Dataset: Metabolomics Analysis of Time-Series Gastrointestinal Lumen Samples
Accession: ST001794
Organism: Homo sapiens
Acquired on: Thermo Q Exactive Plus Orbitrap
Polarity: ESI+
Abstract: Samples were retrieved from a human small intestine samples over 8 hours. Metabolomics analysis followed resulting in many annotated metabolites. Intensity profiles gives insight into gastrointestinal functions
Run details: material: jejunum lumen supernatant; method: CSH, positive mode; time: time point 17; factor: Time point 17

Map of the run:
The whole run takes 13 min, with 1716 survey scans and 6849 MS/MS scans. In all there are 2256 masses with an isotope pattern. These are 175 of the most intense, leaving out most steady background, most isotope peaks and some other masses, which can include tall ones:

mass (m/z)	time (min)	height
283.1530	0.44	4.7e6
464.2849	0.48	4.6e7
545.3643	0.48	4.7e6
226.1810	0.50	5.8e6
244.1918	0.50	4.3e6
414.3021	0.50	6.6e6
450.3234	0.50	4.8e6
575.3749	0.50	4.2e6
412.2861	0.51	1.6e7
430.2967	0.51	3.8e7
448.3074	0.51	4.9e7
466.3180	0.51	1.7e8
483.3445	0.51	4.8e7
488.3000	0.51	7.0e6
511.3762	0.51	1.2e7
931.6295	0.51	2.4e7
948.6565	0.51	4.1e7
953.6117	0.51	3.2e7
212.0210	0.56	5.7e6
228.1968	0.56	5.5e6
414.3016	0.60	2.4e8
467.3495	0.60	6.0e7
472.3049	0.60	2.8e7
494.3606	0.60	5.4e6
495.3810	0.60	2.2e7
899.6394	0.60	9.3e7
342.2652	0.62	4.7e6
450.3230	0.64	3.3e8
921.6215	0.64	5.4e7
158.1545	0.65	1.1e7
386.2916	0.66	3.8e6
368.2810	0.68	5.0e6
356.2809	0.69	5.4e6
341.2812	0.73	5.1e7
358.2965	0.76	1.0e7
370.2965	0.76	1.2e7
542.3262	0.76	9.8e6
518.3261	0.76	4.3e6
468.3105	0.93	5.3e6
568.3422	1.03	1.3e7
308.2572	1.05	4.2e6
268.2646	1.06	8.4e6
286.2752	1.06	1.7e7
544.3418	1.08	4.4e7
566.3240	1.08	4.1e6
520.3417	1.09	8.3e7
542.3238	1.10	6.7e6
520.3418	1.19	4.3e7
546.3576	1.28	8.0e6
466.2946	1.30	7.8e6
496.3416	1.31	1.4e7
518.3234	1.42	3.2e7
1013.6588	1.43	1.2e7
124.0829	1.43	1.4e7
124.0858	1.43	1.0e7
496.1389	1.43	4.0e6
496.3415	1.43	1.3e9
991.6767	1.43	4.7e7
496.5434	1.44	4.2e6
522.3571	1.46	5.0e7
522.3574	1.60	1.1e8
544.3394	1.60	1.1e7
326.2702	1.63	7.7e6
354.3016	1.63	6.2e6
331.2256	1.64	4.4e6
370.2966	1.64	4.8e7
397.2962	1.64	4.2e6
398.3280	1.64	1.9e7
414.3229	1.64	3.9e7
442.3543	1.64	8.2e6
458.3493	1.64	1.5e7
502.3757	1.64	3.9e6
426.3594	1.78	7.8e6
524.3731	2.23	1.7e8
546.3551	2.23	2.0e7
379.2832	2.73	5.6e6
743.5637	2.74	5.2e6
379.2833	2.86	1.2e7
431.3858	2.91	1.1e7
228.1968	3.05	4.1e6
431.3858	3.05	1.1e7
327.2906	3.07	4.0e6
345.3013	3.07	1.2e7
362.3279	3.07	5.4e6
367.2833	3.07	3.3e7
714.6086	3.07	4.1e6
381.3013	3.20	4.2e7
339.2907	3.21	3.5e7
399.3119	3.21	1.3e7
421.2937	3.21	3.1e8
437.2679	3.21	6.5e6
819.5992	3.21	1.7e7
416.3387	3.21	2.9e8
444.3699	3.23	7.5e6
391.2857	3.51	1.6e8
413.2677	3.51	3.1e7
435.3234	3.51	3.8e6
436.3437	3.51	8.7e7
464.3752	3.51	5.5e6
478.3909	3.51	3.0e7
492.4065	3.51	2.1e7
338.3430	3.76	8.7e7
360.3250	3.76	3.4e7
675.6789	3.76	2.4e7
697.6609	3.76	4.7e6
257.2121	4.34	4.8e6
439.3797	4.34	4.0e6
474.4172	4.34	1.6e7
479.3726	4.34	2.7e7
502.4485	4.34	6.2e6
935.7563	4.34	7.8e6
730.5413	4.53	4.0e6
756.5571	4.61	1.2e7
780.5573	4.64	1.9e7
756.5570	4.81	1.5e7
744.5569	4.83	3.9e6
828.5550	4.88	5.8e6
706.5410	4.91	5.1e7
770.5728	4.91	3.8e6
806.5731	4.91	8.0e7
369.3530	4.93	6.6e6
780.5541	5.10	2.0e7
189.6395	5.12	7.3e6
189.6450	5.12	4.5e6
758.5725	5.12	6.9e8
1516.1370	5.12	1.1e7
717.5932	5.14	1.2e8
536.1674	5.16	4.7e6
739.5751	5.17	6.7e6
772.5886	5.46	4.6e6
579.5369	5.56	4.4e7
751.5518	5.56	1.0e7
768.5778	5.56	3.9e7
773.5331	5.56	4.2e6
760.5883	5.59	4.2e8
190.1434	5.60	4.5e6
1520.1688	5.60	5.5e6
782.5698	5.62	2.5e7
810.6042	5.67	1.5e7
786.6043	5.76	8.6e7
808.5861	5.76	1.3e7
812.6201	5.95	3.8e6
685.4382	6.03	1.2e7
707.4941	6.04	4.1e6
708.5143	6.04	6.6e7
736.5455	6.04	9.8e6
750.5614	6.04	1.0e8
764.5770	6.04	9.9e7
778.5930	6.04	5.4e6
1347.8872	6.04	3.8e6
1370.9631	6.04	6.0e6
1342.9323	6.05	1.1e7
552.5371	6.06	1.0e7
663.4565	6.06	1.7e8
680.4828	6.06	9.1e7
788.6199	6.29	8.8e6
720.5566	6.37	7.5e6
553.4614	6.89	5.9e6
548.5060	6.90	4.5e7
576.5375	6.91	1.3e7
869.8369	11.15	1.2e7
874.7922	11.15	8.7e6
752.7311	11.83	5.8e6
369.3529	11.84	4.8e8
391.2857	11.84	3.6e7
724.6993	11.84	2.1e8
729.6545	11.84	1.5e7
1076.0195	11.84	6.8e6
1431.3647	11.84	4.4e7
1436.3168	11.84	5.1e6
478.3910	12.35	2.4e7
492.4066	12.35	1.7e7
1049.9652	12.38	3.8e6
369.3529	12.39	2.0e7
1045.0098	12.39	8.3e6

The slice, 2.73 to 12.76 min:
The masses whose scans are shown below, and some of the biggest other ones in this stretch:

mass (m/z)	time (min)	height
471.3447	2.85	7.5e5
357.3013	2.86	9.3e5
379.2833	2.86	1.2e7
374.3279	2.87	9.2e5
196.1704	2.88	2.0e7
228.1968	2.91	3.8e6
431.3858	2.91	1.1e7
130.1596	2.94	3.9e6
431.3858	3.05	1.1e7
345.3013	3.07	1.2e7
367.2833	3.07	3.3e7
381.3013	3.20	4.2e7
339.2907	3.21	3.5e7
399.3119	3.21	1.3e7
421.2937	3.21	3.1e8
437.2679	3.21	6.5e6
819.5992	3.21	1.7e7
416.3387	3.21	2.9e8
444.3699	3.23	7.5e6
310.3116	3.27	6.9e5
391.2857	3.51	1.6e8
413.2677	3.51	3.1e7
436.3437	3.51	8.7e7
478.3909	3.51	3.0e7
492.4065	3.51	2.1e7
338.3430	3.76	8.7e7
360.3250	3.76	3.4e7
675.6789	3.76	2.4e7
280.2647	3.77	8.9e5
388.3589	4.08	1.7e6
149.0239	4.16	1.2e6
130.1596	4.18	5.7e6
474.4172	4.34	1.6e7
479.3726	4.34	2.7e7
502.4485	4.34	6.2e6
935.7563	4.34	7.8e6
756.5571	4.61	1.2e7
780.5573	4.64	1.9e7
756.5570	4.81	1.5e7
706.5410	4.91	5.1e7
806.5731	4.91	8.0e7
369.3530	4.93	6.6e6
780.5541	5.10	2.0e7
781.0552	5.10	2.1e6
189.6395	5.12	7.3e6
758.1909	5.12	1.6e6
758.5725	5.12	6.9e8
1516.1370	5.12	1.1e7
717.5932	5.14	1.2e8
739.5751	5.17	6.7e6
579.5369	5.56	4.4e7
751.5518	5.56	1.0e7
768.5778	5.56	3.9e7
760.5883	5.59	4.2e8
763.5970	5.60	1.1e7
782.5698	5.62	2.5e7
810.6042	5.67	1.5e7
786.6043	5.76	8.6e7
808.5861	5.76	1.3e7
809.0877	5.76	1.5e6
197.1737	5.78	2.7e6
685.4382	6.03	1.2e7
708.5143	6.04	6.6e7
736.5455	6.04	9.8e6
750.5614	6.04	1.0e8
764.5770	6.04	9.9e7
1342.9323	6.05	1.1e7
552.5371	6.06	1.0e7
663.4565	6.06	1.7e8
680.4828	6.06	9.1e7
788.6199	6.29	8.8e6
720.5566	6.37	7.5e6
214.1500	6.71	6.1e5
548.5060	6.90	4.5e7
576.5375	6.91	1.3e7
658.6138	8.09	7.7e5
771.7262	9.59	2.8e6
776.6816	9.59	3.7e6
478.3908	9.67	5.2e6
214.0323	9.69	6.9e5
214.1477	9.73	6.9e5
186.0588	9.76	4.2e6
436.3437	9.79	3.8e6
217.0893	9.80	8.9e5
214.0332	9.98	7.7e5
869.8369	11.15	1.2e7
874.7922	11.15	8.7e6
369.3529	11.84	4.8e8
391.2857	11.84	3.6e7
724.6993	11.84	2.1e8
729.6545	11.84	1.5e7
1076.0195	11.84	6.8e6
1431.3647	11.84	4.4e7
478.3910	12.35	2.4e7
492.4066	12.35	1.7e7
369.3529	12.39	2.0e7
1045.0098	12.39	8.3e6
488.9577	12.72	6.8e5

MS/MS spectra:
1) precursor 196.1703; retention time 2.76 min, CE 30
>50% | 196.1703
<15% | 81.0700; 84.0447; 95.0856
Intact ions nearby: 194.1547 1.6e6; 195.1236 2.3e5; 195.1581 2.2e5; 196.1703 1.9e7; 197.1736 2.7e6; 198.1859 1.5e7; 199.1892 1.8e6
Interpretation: Composition C12H22NO+; not identified further.
Fragment ions: 81.0700: C6H9+ (loss of C6H13NO) | 84.0447: C4H6NO+ (loss of C8H16) | 95.0856: C7H11+ (loss of C5H11NO) | 196.1703: C12H22NO+ precursor

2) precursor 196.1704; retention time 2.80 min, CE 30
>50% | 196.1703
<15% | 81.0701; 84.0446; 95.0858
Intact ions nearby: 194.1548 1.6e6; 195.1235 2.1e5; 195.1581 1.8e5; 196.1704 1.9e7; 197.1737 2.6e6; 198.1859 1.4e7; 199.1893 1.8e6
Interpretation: Composition C12H22NO+; not identified further.
Fragment ions: 81.0701: C6H9+ (loss of C6H13NO) | 84.0446: C4H6NO+ (loss of C8H16) | 95.0858: C7H11+ (loss of C5H11NO) | 196.1703: C12H22NO+ precursor

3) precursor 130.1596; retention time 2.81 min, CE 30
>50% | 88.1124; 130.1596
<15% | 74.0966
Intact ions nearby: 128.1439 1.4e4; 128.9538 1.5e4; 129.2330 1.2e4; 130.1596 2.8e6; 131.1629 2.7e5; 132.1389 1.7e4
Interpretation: Composition C8H20N+; not identified further.
Fragment ions: 74.0966: C4H12N+ (loss of C4H8) | 88.1124: C5H14N+ (loss of C3H6) | 130.1596: C8H20N+ precursor

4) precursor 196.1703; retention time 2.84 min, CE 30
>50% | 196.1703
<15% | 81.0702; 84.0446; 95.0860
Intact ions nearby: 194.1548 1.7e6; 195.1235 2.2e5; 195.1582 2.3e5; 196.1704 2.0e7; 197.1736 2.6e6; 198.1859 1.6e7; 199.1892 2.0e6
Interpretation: Composition C12H22NO+; not identified further.
Fragment ions: 81.0702: C6H9+ (loss of C6H13NO) | 84.0446: C4H6NO+ (loss of C8H16) | 95.0860: C7H11+ (loss of C5H11NO) | 196.1703: C12H22NO+ precursor

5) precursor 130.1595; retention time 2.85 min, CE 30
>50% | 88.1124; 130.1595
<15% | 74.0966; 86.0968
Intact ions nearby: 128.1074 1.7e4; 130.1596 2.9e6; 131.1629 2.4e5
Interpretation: Composition C8H20N+; not identified further.
Fragment ions: 74.0966: C4H12N+ (loss of C4H8) | 88.1124: C5H14N+ (loss of C3H6) | 130.1595: C8H20N+ precursor

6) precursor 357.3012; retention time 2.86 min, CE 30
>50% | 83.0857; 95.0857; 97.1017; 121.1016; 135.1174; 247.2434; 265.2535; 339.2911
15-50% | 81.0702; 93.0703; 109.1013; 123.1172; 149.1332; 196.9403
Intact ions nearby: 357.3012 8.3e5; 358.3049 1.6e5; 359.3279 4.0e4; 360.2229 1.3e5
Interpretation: MG 18:1, C21H40O4, [M+H]+ (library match).
Fragment ions: 81.0702: C6H9+ | 83.0857: C6H11+ | 93.0703: C7H9+ | 95.0857: C7H11+ | 97.1017: C7H13+ | 109.1013: C8H13+ | 121.1016: C9H13+ | 123.1172: C9H15+ | 135.1174: C10H15+ | 149.1332: C11H17+ | 247.2434: C18H31+ | 265.2535: C18H33O+ (loss of C3H8O3) | 339.2911: C21H39O3+ (loss of H2O)

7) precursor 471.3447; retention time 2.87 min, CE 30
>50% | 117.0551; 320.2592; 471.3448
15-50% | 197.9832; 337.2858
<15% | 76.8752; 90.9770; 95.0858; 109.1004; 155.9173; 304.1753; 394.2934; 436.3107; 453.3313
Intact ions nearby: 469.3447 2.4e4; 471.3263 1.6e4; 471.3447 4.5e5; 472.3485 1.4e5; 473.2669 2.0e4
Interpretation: Ion C25H47N2O6+, likely [M+H]+ of C25H46N2O6; structure open. This ion alone may not settle the call.
Fragment ions: 95.0858: C7H11+ | 117.0551: C5H9O3+ | 320.2592: C20H34NO2+ (loss of C5H13NO4) | 337.2858: C20H37N2O2+ (loss of C5H10O4) | 471.3448: C25H47N2O6+ precursor

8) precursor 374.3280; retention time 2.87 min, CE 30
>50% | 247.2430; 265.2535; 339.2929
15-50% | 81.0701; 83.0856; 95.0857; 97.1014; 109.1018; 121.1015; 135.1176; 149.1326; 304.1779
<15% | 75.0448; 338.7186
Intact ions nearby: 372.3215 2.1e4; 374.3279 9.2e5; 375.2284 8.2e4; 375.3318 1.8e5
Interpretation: Elutes with scan 6, and the two masses fit one molecule, C21H40O4, as [M+H]+ there and [M+NH4]+ here. A weak lead: MG 18:1, C21H40O4, [M+NH4]+.
Fragment ions: 75.0448: C3H7O2+ | 81.0701: C6H9+ | 83.0856: C6H11+ | 95.0857: C7H11+ | 97.1014: C7H13+ | 109.1018: C8H13+ | 121.1015: C9H13+ | 135.1176: C10H15+ | 149.1326: C11H17+ | 247.2430: C18H31+ | 265.2535: C18H33O+

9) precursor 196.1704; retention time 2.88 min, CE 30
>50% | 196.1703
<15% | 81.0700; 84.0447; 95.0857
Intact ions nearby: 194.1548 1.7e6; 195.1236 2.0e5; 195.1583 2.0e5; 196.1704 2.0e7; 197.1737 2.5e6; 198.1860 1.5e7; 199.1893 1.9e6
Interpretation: Composition C12H22NO+; not identified further.
Fragment ions: 81.0700: C6H9+ (loss of C6H13NO) | 84.0447: C4H6NO+ (loss of C8H16) | 95.0857: C7H11+ (loss of C5H11NO) | 196.1703: C12H22NO+ precursor

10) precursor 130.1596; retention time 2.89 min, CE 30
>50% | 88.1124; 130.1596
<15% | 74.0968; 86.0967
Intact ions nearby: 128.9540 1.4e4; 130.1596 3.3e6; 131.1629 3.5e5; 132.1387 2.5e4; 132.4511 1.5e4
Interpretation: Composition C8H20N+; not identified further. Likely class: Organonitrogen compounds.
Fragment ions: 74.0968: C4H12N+ (loss of C4H8) | 88.1124: C5H14N+ (loss of C3H6) | 130.1596: C8H20N+ precursor

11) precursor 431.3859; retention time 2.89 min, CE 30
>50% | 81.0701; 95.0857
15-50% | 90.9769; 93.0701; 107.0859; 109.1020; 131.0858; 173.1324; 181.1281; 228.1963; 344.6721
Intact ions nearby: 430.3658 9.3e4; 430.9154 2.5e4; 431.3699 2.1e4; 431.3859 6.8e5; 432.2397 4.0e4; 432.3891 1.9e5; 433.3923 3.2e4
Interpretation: Level 4: C24H51N2O4+.
Fragment ions: 81.0701: C6H9+ | 93.0701: C7H9+ | 95.0857: C7H11+ | 107.0859: C8H11+ | 109.1020: C8H13+ | 131.0858: C10H11+ | 173.1324: C13H17+ | 228.1963: C13H26NO2+

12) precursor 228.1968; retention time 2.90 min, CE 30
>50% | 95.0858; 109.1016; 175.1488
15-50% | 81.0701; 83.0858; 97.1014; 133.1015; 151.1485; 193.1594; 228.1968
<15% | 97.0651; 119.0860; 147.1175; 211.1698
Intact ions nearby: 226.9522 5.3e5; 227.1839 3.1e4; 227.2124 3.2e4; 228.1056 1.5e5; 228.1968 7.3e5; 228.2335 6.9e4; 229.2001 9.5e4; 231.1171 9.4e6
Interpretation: Appears at about the same time as scan 11, whose fragments include this mass, so it may be a piece broken off in the ion source. Going by this scan only: Composition C13H26NO2+; not identified further.
Fragment ions: 81.0701: C6H9+ (loss of C7H17NO2) | 83.0858: C6H11+ (loss of C7H15NO2) | 95.0858: C7H11+ (loss of C6H15NO2) | 97.0651: C6H9O+ (loss of C7H17NO) | 97.1014: C7H13+ (loss of C6H13NO2) | 109.1016: C8H13+ (loss of C5H13NO2) | 119.0860: C9H11+ | 133.1015: C10H13+ | 147.1175: C11H15+ | 151.1485: C11H19+ (loss of C2H7NO2) | 175.1488: C13H19+ (loss of 2 H2O + NH3) | 193.1594: C13H21O+ (loss of H2O + NH3) | 211.1698: C13H23O2+ (loss of NH3) | 228.1968: C13H26NO2+ precursor

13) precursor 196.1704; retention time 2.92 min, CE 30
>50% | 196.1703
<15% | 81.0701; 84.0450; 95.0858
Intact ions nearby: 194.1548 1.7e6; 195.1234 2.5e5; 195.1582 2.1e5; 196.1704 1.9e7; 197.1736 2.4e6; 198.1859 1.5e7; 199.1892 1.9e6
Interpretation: Composition C12H22NO+; not identified further.
Fragment ions: 81.0701: C6H9+ (loss of C6H13NO) | 84.0450: C4H6NO+ (loss of C8H16) | 95.0858: C7H11+ (loss of C5H11NO) | 196.1703: C12H22NO+ precursor

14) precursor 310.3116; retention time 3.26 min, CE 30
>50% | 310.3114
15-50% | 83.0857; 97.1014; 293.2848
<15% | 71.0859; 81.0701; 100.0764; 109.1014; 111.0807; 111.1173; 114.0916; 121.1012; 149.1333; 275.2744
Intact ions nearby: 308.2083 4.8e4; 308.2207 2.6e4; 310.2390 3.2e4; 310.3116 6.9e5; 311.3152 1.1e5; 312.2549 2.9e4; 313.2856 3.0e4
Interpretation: Ion C20H40NO+, likely [M+H]+ of C20H39NO; structure open.
Fragment ions: 71.0859: C5H11+ | 81.0701: C6H9+ | 83.0857: C6H11+ | 97.1014: C7H13+ | 100.0764: C5H10NO+ | 109.1014: C8H13+ | 111.0807: C7H11O+ (loss of C13H29N) | 111.1173: C8H15+ (loss of C12H25NO) | 114.0916: C6H12NO+ (loss of C14H28) | 121.1012: C9H13+ | 149.1333: C11H17+ | 275.2744: C20H35+ (loss of H2O + NH3) | 293.2848: C20H37O+ (loss of NH3) | 310.3114: C20H40NO+ precursor

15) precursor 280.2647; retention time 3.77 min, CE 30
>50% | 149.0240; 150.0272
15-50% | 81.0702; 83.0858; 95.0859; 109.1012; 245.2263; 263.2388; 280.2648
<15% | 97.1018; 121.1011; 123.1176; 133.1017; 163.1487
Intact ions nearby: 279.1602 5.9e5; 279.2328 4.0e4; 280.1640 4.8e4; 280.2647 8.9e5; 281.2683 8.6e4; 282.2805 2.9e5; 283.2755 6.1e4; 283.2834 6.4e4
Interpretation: Composition C18H34NO+; not identified further.
Fragment ions: 81.0702: C6H9+ (loss of C12H25NO) | 83.0858: C6H11+ (loss of C12H23NO) | 95.0859: C7H11+ (loss of C11H23NO) | 97.1018: C7H13+ (loss of C11H21NO) | 109.1012: C8H13+ (loss of C10H21NO) | 121.1011: C9H13+ (loss of C9H21NO) | 123.1176: C9H15+ (loss of C9H19NO) | 133.1017: C10H13+ | 163.1487: C12H19+ (loss of C6H15NO) | 245.2263: C18H29+ (loss of H2O + NH3) | 263.2388: C18H31O+ (loss of NH3) | 280.2648: C18H34NO+ precursor

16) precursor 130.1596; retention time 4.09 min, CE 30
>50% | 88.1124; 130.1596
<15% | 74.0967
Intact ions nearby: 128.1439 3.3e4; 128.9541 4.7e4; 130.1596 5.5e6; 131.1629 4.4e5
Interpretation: Composition C8H20N+; not identified further.
Fragment ions: 74.0967: C4H12N+ (loss of C4H8) | 88.1124: C5H14N+ (loss of C3H6) | 130.1596: C8H20N+ precursor

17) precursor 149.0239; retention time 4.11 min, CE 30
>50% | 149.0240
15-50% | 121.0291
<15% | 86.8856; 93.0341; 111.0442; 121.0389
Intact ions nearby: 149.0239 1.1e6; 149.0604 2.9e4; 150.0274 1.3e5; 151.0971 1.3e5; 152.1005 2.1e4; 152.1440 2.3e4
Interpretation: Composition C8H5O3+; not identified further. Possibly formed in the source.
Fragment ions: 93.0341: C6H5O+ (loss of C2O2) | 121.0291: C7H5O2+ (loss of CO) | 149.0240: C8H5O3+ precursor

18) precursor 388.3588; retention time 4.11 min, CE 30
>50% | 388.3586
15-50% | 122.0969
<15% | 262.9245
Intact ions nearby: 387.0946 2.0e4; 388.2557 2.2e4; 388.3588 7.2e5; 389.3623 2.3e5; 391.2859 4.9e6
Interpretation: Ion C26H46NO+, likely [M+H]+ of C26H45NO; structure open.
Chance of each structure for C26H46NO [M]+: dimethyl-octadecanoyl-phenylazanium, CCCCCCCCCCCCCCCCCC(=O)[N+](C)(C)c1ccccc1 (0.11) | none of these (0.89)
Fragment ions: 122.0969: C8H12N+ | 388.3586: C26H46NO+ precursor

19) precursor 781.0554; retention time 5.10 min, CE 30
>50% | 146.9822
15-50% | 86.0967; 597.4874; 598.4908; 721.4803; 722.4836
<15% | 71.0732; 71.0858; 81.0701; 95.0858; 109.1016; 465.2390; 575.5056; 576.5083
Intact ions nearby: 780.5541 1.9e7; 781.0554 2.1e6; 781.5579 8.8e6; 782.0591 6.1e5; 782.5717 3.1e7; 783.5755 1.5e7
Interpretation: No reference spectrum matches. Formula: undetermined. Low-mass fragments fit 95.0858 C7H11+, 86.0967 C5H12N+, 81.0701 C6H9+.

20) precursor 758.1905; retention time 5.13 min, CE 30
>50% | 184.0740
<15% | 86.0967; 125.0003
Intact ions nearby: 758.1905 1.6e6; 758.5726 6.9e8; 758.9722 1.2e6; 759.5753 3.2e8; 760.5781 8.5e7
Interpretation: Likely multiply charged ion. This ion alone may not settle the call. The spectrum may be mixed.

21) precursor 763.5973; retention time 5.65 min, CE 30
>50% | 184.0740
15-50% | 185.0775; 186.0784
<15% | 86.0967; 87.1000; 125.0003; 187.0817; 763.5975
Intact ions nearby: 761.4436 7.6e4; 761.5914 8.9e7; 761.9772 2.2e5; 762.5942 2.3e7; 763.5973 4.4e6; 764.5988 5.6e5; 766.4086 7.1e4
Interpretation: Ion formula probably C41H84N2O8P+.
Fragment ions: 86.0967: C5H12N+ | 125.0003: C2H6O4P+ | 184.0740: C5H15NO4P+ | 763.5975: C41H84N2O8P+ precursor

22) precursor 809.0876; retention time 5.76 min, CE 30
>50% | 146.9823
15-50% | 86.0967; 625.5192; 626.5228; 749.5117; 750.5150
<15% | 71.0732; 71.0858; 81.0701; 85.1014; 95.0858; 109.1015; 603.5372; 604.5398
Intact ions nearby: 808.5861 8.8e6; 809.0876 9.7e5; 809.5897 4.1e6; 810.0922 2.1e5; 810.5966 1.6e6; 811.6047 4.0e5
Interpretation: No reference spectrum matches. Formula: undetermined. Low-mass fragments fit 95.0858 C7H11+, 86.0967 C5H12N+, 81.0701 C6H9+. Often a marker: 86.0967 (leucine or isoleucine immonium); isomers are possible.

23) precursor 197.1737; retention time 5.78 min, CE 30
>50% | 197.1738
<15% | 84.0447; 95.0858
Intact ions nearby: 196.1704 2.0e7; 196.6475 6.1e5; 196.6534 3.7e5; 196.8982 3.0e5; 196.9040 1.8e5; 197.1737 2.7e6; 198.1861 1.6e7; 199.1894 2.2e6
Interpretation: Composition C12H22NO+; not identified further. What was isolated is the M+1 isotope of that ion.

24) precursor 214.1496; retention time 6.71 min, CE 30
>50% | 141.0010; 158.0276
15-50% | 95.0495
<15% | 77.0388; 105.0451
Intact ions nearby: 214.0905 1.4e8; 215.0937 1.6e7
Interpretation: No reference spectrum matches. Formula: undetermined. The spectrum may be mixed.

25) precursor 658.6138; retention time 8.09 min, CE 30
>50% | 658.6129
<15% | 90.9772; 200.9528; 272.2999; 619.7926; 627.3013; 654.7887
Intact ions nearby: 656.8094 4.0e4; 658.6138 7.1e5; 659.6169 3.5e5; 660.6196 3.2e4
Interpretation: Likely inorganic or metal-containing ion.

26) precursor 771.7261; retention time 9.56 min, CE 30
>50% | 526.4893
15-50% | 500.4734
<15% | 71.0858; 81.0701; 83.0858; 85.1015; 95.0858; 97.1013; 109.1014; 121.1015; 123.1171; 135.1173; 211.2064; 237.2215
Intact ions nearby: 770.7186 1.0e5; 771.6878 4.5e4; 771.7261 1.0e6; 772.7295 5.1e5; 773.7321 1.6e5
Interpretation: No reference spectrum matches. Formula: undetermined. Low-mass fragments fit 109.1014 C8H13+, 95.0858 C7H11+, 85.1015 C6H13+, 83.0858 C6H11+, 81.0701 C6H9+, 71.0858 C5H11+.

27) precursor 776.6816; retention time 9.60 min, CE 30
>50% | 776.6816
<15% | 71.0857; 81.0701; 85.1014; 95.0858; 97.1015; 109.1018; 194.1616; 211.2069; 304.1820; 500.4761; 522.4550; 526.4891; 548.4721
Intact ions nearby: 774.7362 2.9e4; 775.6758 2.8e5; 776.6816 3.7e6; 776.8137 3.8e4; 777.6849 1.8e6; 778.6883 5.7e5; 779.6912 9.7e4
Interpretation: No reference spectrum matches. Formula: undetermined. Low-mass fragments fit 109.1018 C8H13+, 97.1015 C7H13+, 95.0858 C7H11+, 85.1014 C6H13+, 81.0701 C6H9+, 71.0857 C5H11+.

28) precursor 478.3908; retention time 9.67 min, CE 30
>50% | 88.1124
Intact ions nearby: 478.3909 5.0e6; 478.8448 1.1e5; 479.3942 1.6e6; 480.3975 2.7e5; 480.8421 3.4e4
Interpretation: Ion formula probably C29H52NO4+.
Fragment ions: 88.1124: C5H14N+

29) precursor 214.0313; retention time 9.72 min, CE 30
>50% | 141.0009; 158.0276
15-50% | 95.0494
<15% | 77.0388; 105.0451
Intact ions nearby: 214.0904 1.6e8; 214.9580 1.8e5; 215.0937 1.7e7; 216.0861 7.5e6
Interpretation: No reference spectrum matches. Formula: undetermined. The spectrum may be mixed.

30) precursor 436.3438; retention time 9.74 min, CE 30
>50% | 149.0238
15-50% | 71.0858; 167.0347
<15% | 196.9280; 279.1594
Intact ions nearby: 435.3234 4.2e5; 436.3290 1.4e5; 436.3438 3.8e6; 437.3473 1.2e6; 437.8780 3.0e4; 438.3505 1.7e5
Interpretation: Ion C26H46NO4+, likely [M+NH4]+ of C26H42O4; structure open.
Chance of each structure for C26H42O4 [M+NH4]+: Dinonyl phthalate, CCCCCCCCCOC(=O)c1ccccc1C(=O)OCCCCCCCCC (0.11) | Octyl decyl phthalate, CCCCCCCCCCOC(=O)c1ccccc1C(=O)OCCCCCCCC (0.05) | 1-O-heptyl 2-O-undecyl benzene-1,2-dicarboxylate, CCCCCCCCCCCOC(=O)c1ccccc1C(=O)OCCCCCCC (0.04) | bis(2-ethylheptyl) benzene-1,2-dicarboxylate, CCCCCC(CC)COC(=O)c1ccccc1C(=O)OCC(CC)CCCCC (0.03) | none of these (0.77)
Fragment ions: 71.0858: C5H11+ | 149.0238: C8H5O3+ | 167.0347: C8H7O4+

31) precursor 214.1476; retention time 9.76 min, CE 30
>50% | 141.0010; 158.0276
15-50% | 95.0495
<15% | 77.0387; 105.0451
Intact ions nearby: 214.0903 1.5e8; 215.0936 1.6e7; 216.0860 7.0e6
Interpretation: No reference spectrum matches. Formula: undetermined. The spectrum may be mixed.

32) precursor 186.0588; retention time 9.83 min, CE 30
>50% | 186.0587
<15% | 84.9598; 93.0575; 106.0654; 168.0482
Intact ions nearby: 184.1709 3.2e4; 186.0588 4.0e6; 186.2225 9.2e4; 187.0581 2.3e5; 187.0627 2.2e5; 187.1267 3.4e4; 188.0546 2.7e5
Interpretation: Ion formula probably C8H12NO2S+. The call may need more than this one scan.
Fragment ions: 93.0575: C6H7N+• | 106.0654: C7H8N+ (loss of CH4O2S) | 168.0482: C8H10NOS+ (loss of H2O) | 186.0587: C8H12NO2S+ precursor

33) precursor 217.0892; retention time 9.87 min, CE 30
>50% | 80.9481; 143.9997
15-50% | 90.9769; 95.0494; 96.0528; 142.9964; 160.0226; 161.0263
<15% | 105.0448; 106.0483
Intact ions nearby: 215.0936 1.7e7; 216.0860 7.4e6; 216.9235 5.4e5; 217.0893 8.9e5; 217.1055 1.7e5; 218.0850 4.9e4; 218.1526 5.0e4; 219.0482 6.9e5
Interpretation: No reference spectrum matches. Formula: undetermined. Mass differences fit C4H8 to 161.0263. Low-mass fragments fit 95.0494 C6H7O+.

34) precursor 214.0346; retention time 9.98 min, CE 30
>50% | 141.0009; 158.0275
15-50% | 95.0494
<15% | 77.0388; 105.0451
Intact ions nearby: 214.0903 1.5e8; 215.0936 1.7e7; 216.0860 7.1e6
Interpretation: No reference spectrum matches. Formula: undetermined. The spectrum may be mixed.

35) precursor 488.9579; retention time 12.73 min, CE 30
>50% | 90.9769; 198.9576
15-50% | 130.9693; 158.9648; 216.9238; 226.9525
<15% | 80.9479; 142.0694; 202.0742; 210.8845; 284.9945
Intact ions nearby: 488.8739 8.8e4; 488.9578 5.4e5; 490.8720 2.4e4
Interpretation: Likely inorganic or metal-containing ion.

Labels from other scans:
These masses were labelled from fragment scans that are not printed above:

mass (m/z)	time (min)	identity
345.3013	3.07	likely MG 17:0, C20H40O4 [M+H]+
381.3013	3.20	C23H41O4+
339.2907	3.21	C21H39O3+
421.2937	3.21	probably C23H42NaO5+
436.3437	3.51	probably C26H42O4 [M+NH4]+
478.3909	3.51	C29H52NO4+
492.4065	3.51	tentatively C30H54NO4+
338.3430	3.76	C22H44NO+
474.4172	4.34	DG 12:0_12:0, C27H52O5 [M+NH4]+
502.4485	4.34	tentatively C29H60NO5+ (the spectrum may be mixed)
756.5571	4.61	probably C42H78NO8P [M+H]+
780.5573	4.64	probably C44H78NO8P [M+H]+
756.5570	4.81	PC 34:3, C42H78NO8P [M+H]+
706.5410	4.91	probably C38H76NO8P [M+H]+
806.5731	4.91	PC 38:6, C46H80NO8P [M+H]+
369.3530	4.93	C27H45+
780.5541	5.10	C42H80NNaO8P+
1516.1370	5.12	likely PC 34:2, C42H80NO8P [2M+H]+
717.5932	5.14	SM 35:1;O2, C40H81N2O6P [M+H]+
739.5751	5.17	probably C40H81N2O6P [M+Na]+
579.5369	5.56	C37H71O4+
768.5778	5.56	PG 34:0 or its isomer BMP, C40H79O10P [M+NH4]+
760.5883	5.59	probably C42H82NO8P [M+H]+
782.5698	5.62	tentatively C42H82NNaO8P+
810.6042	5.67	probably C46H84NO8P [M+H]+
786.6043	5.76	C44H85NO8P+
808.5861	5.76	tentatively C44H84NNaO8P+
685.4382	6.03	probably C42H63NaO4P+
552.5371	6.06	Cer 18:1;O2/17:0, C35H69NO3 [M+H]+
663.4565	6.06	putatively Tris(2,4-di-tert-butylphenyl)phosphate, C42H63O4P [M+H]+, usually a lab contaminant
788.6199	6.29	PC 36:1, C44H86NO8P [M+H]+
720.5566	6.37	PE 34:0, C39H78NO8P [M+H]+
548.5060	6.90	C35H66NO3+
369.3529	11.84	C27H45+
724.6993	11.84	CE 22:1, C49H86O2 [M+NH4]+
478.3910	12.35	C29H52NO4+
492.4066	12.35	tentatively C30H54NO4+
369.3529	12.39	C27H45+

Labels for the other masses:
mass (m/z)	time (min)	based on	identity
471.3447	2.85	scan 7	probably C25H46N2O6 [M+H]+
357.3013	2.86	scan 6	putatively MG 18:1, C21H40O4 [M+H]+
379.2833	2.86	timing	probably [M+Na]+ of the molecule that gives 357.3013 (putatively MG 18:1)
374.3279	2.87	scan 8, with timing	probably [M+NH4]+ of the molecule that gives 357.3013 (putatively MG 18:1)
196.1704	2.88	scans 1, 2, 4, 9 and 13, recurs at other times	C12H22NO+ (perhaps background, or a peak's tail)
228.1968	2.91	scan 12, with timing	C13H26NO2+, probably an in-source fragment of the molecule that gives 431.3858 (C24H51N2O4+)
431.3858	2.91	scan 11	C24H51N2O4+
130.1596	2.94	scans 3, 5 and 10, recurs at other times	C8H20N+ (perhaps background, or a peak's tail)
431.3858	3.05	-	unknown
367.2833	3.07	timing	probably [M+Na]+ of the molecule that gives 345.3013 (likely MG 17:0)
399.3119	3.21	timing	probably [M+H]+ of the molecule that gives 421.2937 (C23H42O5)
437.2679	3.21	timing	probably [M+K]+ of the molecule that gives 421.2937 (C23H42O5)
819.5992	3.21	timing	probably [2M+Na]+ of the molecule that gives 421.2937 (C23H42O5)
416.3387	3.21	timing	probably [M+NH4]+ of the molecule that gives 421.2937 (C23H42O5)
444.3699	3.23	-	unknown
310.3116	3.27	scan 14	probably C20H39NO [M+H]+
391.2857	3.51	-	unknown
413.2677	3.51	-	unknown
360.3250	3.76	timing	probably [M+Na]+ of the molecule that gives 338.3430 (C22H43NO)
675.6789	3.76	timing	probably [2M+H]+ of the molecule that gives 338.3430 (C22H43NO)
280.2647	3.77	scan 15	C18H34NO+
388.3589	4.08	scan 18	probably C26H45NO [M+H]+
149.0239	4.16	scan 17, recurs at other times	C8H5O3+ (perhaps background, or a peak's tail)
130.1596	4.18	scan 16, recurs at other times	C8H20N+ (perhaps background, or a peak's tail)
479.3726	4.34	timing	probably [M+Na]+ of the molecule that gives 474.4172 (DG 12:0_12:0)
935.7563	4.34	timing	probably [2M+Na]+ of the molecule that gives 474.4172 (DG 12:0_12:0)
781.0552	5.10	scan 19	unknown
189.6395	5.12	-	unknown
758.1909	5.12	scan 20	probably a multiply charged ion
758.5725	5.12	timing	probably [M+H]+ of the molecule that gives 1516.1370 (likely PC 34:2)
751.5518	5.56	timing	probably [M+H]+ of the molecule that gives 768.5778 (PG 34:0 or its isomer BMP)
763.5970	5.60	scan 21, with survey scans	probably an isotope peak of 760.5883, and not the ion that its scan alone suggests
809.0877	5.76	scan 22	unknown
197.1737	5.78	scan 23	perhaps an isotope peak of C12H22NO+
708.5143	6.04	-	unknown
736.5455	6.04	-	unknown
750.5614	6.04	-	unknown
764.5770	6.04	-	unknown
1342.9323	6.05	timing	probably [2M+NH4]+ of the molecule that gives 663.4565 (putatively Tris(2,4-di-tert-butylphenyl)phosphate), usually a lab contaminant
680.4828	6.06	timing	probably [M+NH4]+ of the molecule that gives 663.4565 (putatively Tris(2,4-di-tert-butylphenyl)phosphate), usually a lab contaminant
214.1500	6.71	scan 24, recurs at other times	unknown (perhaps background, or a peak's tail)
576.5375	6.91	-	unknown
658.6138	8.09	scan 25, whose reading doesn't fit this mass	unknown
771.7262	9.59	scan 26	unknown
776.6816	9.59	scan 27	unknown
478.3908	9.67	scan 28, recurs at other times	tentatively C29H52NO4+ (perhaps background, or a peak's tail)
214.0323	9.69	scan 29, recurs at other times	unknown (perhaps background, or a peak's tail)
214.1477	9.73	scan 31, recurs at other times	unknown (perhaps background, or a peak's tail)
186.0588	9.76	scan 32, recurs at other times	tentatively C8H12NO2S+ (perhaps background, or a peak's tail)
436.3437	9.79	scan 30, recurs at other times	probably C26H42O4 [M+NH4]+ (perhaps background, or a peak's tail)
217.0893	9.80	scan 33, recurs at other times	unknown (perhaps background, or a peak's tail)
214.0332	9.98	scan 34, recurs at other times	unknown (perhaps background, or a peak's tail)
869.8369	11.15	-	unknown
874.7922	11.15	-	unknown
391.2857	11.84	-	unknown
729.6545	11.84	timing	probably [M+Na]+ of the molecule that gives 724.6993 (CE 22:1)
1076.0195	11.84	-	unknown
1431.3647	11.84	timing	probably [2M+NH4]+ of the molecule that gives 724.6993 (CE 22:1)
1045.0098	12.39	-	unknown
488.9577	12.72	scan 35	probably an inorganic or metal-containing ion

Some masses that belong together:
- At 2.86 min, 3 masses probably come from one molecule, putatively MG 18:1 (C21H40O4): 357.3013 [M+H]+, 379.2833 [M+Na]+ and 374.3279 [M+NH4]+.
- At 3.07 min, 2 masses probably come from one molecule, likely MG 17:0 (C20H40O4): 345.3013 [M+H]+ and 367.2833 [M+Na]+.
- At 3.21 min, 5 masses probably come from one molecule, C23H42O5: 421.2937 [M+Na]+, 399.3119 [M+H]+, 416.3387 [M+NH4]+, 437.2679 [M+K]+ and 819.5992 [2M+Na]+.
- At 3.76 min, 3 masses probably come from one molecule, C22H43NO: 338.3430 [M+H]+, 360.3250 [M+Na]+ and 675.6789 [2M+H]+.
- At 4.34 min, 3 masses probably come from one molecule, DG 12:0_12:0 (C27H52O5): 474.4172 [M+NH4]+, 479.3726 [M+Na]+ and 935.7563 [2M+Na]+.
- At 5.12 min, 2 masses probably come from one molecule, likely PC 34:2 (C42H80NO8P): 1516.1370 [2M+H]+ and 758.5725 [M+H]+.
- At 5.56 min, 2 masses probably come from one molecule, PG 34:0 or its isomer BMP (C40H79O10P): 768.5778 [M+NH4]+ and 751.5518 [M+H]+.
- At 6.06 min, 3 masses probably come from one molecule, putatively Tris(2,4-di-tert-butylphenyl)phosphate (C42H63O4P), usually a lab contaminant: 663.4565 [M+H]+, 680.4828 [M+NH4]+ and 1342.9323 [2M+NH4]+.
- At 11.84 min, 3 masses probably come from one molecule, CE 22:1 (C49H86O2): 724.6993 [M+NH4]+, 729.6545 [M+Na]+ and 1431.3647 [2M+NH4]+.